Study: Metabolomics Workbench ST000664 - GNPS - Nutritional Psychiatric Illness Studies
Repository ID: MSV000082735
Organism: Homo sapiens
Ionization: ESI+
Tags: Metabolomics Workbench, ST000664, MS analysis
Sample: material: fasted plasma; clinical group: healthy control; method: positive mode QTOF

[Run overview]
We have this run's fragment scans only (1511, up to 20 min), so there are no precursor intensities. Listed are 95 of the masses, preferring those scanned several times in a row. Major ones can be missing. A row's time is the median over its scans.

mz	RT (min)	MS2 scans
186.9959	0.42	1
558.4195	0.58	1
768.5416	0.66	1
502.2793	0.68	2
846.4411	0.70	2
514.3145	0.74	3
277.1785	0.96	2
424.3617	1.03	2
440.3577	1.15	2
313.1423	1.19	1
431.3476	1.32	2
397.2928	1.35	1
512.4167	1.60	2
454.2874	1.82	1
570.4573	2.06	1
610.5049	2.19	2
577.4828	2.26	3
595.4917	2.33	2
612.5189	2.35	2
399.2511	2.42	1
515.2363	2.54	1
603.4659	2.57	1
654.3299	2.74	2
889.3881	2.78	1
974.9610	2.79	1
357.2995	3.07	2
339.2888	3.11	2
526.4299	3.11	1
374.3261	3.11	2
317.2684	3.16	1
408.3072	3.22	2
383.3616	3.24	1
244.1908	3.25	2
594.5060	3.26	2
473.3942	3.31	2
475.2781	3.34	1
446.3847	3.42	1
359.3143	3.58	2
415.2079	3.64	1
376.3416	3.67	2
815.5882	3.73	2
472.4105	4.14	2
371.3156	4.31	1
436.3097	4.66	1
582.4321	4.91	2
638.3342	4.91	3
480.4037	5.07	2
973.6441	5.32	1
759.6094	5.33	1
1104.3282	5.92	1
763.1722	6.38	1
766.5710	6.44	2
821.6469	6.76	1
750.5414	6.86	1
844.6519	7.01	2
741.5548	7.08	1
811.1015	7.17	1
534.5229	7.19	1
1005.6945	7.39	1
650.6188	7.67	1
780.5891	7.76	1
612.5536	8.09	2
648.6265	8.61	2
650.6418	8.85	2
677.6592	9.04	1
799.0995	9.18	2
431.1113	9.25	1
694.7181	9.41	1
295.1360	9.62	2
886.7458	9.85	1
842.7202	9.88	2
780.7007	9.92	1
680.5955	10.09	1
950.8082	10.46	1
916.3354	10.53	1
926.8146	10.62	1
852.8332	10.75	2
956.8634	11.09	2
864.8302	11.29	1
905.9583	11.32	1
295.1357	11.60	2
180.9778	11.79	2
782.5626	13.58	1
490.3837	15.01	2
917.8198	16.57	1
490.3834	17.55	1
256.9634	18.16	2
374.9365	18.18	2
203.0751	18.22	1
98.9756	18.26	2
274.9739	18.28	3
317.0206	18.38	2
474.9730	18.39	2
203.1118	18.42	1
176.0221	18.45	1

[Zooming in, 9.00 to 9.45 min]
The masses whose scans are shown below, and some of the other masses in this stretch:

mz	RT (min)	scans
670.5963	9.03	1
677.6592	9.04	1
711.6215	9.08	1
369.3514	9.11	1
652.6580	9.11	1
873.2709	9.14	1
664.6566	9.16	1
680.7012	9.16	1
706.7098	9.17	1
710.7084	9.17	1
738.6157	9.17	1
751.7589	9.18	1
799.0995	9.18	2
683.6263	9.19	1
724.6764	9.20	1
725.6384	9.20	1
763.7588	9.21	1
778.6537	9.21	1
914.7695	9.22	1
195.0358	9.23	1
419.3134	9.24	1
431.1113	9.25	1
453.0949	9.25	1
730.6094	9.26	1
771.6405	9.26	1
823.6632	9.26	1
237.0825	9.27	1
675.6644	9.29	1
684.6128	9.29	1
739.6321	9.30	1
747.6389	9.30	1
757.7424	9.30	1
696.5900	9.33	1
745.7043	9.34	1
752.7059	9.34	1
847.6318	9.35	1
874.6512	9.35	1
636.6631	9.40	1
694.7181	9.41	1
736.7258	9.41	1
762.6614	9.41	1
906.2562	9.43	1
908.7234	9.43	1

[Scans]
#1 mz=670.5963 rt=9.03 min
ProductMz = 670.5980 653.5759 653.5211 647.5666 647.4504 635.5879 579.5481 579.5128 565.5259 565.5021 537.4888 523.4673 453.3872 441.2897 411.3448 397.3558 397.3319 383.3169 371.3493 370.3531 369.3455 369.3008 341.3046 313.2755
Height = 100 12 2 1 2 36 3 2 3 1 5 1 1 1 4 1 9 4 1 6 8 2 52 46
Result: Tentative composition C40H80NO6+. Confidence 0.82.
Peak assignments:
670.5980 precursor
653.5759 C40H77O6+ (loss of NH3)
537.4888 C34H65O4+
397.3319 C24H45O4+
383.3169 C23H43O4+
341.3046 C21H41O3+
313.2755 C19H37O3+

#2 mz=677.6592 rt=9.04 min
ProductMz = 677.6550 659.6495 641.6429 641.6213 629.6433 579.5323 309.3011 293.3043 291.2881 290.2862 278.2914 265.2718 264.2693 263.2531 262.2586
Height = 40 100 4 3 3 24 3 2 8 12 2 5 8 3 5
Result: Precursor loses H2O to 659.6495. Candidate ion formulas, none certain: C48H85O+ 0.17. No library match.

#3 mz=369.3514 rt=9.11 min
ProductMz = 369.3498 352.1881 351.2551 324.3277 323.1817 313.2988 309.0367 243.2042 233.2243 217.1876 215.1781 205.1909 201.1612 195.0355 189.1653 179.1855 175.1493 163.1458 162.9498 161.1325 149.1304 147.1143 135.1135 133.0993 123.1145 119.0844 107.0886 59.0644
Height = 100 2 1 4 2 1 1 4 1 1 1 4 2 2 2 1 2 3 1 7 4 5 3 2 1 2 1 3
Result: The ion is C27H45+. May be an in-source fragment.

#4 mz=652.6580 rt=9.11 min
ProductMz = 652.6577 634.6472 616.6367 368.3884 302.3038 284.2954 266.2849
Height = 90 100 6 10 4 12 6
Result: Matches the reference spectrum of Cer 42:0;O2: C42H85NO3, ion [M+H]+. Sum composition; the individual chains are not resolved.
Peak assignments:
652.6577 precursor
634.6472 C42H84NO2+ (loss of H2O)
616.6367 C42H82NO+ (loss of 2 H2O)
368.3884 C24H50NO+
284.2954 C18H38NO+
266.2849 C18H36N+

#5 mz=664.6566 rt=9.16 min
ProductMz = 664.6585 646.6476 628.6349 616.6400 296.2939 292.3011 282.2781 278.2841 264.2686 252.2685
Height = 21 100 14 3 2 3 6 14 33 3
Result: [M+H]+ of Cer 43:1;O2, C43H85NO3 (rule-based lipid annotation).
Peak assignments:
664.6585 precursor
646.6476 C43H84NO2+ (loss of H2O)
282.2781 C18H36NO+
278.2841 C19H36N+
264.2686 C18H34N+

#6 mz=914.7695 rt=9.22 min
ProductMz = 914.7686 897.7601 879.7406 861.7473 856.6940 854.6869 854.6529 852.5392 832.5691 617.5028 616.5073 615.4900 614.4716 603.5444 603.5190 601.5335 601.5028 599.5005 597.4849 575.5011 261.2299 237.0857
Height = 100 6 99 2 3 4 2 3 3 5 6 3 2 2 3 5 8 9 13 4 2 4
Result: Tentative composition C57H102NO7+. What was isolated is the M+2 isotope of that ion.

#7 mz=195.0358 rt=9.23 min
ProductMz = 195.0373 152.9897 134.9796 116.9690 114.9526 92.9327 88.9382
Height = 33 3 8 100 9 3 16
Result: Reads as inorganic or metal-containing ion. Confidence 0.80.

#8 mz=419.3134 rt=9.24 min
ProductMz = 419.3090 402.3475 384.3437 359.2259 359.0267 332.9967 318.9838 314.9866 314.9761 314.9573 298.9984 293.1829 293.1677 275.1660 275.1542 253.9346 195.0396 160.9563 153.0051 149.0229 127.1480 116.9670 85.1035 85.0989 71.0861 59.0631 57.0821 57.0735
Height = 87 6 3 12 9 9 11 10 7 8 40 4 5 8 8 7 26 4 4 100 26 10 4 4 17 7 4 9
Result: Low-mass fragments fit 127.1480 C9H19+, 71.0861 C5H11+. No formula scored well. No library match.

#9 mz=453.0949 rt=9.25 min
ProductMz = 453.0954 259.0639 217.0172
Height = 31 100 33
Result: Candidate ion formulas, none certain: C19H21N2O9S+ 0.14. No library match.

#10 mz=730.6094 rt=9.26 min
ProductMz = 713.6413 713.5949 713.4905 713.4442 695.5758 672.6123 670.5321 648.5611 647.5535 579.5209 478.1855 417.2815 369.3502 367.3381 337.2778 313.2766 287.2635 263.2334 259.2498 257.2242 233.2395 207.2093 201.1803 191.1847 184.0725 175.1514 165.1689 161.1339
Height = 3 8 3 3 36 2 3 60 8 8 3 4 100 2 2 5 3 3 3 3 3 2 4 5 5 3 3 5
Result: Likely the lipid CE 22:6;O (C49H76O3, [M+NH4]+). Confidence 0.76.
Peak assignments:
695.5758 C49H75O2+ (loss of H2O + NH3)
648.5611 C48H72+•
647.5535 C48H71+
369.3502 C27H45+
161.1339 C12H17+

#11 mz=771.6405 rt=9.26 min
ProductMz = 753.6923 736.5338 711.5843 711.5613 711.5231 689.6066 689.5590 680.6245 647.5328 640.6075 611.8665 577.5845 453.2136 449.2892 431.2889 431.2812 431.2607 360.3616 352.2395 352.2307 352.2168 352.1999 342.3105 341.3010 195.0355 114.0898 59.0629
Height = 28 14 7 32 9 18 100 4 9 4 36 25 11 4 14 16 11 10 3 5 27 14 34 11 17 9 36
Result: Tentative composition C51H83N2O3+. This ion alone may not settle the call.

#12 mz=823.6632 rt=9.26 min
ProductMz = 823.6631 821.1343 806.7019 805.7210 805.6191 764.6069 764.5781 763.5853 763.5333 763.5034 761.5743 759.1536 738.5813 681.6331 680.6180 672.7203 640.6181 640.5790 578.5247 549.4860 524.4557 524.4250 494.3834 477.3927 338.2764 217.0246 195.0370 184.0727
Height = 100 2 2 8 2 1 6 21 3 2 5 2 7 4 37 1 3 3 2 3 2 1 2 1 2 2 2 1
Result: Tentative composition C52H88NO6+. What was isolated is the M+1 isotope of that ion. Confidence 0.75.

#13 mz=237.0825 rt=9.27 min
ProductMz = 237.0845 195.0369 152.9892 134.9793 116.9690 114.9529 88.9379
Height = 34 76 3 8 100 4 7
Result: Reads as inorganic or metal-containing ion. Confidence 0.93.

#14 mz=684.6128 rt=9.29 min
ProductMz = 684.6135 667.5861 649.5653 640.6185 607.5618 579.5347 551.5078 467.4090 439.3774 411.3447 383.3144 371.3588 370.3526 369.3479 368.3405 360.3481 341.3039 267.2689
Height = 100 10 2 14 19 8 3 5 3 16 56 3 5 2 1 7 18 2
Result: Level 3: TG 38:0 | C41H78O6 | [M+NH4]+. Sum composition; the individual chains are not resolved.
Peak assignments:
684.6135 precursor
667.5861 C41H79O6+ (loss of NH3)
579.5347 C37H71O4+
467.4090 C29H55O4+
439.3774 C27H51O4+
383.3144 C23H43O4+
360.3481 C21H46NO3+
341.3039 C21H41O3+
267.2689 C18H35O+

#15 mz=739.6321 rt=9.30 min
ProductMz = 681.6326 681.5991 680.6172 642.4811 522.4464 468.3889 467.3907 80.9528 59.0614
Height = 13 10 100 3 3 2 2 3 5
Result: Tentative composition C47H83N2O4+. This ion alone may not settle the call.

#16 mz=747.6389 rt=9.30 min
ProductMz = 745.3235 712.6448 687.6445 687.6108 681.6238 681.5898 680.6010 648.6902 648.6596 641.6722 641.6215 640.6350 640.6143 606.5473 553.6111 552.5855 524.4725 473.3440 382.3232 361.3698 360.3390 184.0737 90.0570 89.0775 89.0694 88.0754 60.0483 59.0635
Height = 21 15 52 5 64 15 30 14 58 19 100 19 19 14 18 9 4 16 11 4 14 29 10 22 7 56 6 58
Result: Tentative composition C42H87N2O8+. A better scan would help confirm this.

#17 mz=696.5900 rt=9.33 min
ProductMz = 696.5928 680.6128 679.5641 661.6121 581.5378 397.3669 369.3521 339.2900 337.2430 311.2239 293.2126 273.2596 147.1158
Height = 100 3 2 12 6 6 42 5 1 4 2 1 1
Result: C45H78NO4+; most likely C45H74O4 as [M+NH4]+. No structure assigned. Confidence 0.91. Class: Steroids and steroid derivatives.
Peak assignments:
696.5928 precursor
679.5641 C45H75O4+ (loss of NH3)
397.3669 C25H49O3+
369.3521 C27H45+
339.2900 C21H39O3+
311.2239 C18H31O4+
293.2126 C18H29O3+

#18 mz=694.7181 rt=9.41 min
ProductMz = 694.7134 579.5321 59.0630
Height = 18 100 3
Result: Reads as inorganic or metal-containing ion. Confidence 0.80.

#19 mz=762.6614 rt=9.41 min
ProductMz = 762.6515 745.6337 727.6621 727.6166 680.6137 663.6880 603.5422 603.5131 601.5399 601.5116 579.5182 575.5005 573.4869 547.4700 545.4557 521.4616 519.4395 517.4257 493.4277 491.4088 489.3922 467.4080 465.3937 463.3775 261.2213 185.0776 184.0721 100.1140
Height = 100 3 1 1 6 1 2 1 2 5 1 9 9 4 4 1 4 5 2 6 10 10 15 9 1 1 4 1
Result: Precursor ion composition C47H88NO6+; no structure assigned.
Peak assignments:
745.6337 C47H85O6+ (loss of NH3)
680.6137 C46H80O3+•
601.5399 C36H73O6+
601.5116 C38H67NO4+•
573.4869 C37H65O4+
547.4700 C35H63O4+
545.4557 C35H61O4+
519.4395 C33H59O4+
517.4257 C33H57O4+
493.4277 C31H57O4+
491.4088 C31H55O4+
489.3922 C31H53O4+
467.4080 C29H55O4+
465.3937 C29H53O4+
463.3775 C29H51O4+
261.2213 C18H29O+

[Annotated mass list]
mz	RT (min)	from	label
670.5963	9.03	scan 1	tentatively C40H80NO6+
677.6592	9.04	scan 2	unassigned
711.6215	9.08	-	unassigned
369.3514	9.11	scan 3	probably C27H45+
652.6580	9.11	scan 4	putatively Cer 42:0;O2, C42H85NO3 [M+H]+
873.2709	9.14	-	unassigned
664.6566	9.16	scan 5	Cer 43:1;O2, C43H85NO3 [M+H]+
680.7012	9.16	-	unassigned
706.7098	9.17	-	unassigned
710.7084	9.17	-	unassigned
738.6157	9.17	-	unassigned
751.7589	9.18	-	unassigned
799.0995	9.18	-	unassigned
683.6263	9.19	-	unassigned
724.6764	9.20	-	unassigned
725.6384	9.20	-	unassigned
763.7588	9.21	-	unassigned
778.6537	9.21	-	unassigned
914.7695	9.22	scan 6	perhaps an isotope peak of C57H102NO7+
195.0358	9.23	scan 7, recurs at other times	probably an inorganic or metal-containing ion (perhaps background, or a peak's tail)
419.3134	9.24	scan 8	unassigned
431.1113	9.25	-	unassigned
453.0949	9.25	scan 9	unassigned
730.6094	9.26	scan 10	likely CE 22:6;O, C49H76O3 [M+NH4]+
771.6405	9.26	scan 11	tentatively C51H83N2O3+
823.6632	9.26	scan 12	perhaps an isotope peak of C52H88NO6+
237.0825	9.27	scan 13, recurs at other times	probably an inorganic or metal-containing ion (perhaps background, or a peak's tail)
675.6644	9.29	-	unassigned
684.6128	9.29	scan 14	TG 38:0, C41H78O6 [M+NH4]+
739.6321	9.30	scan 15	tentatively C47H83N2O4+
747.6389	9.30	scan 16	tentatively C42H87N2O8+
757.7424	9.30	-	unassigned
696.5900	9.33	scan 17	probably C45H74O4 [M+NH4]+
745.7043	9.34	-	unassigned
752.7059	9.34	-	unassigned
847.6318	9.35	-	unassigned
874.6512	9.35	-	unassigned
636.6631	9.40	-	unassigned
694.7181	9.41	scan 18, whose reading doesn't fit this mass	unassigned
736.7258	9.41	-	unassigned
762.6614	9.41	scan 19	C47H88NO6+
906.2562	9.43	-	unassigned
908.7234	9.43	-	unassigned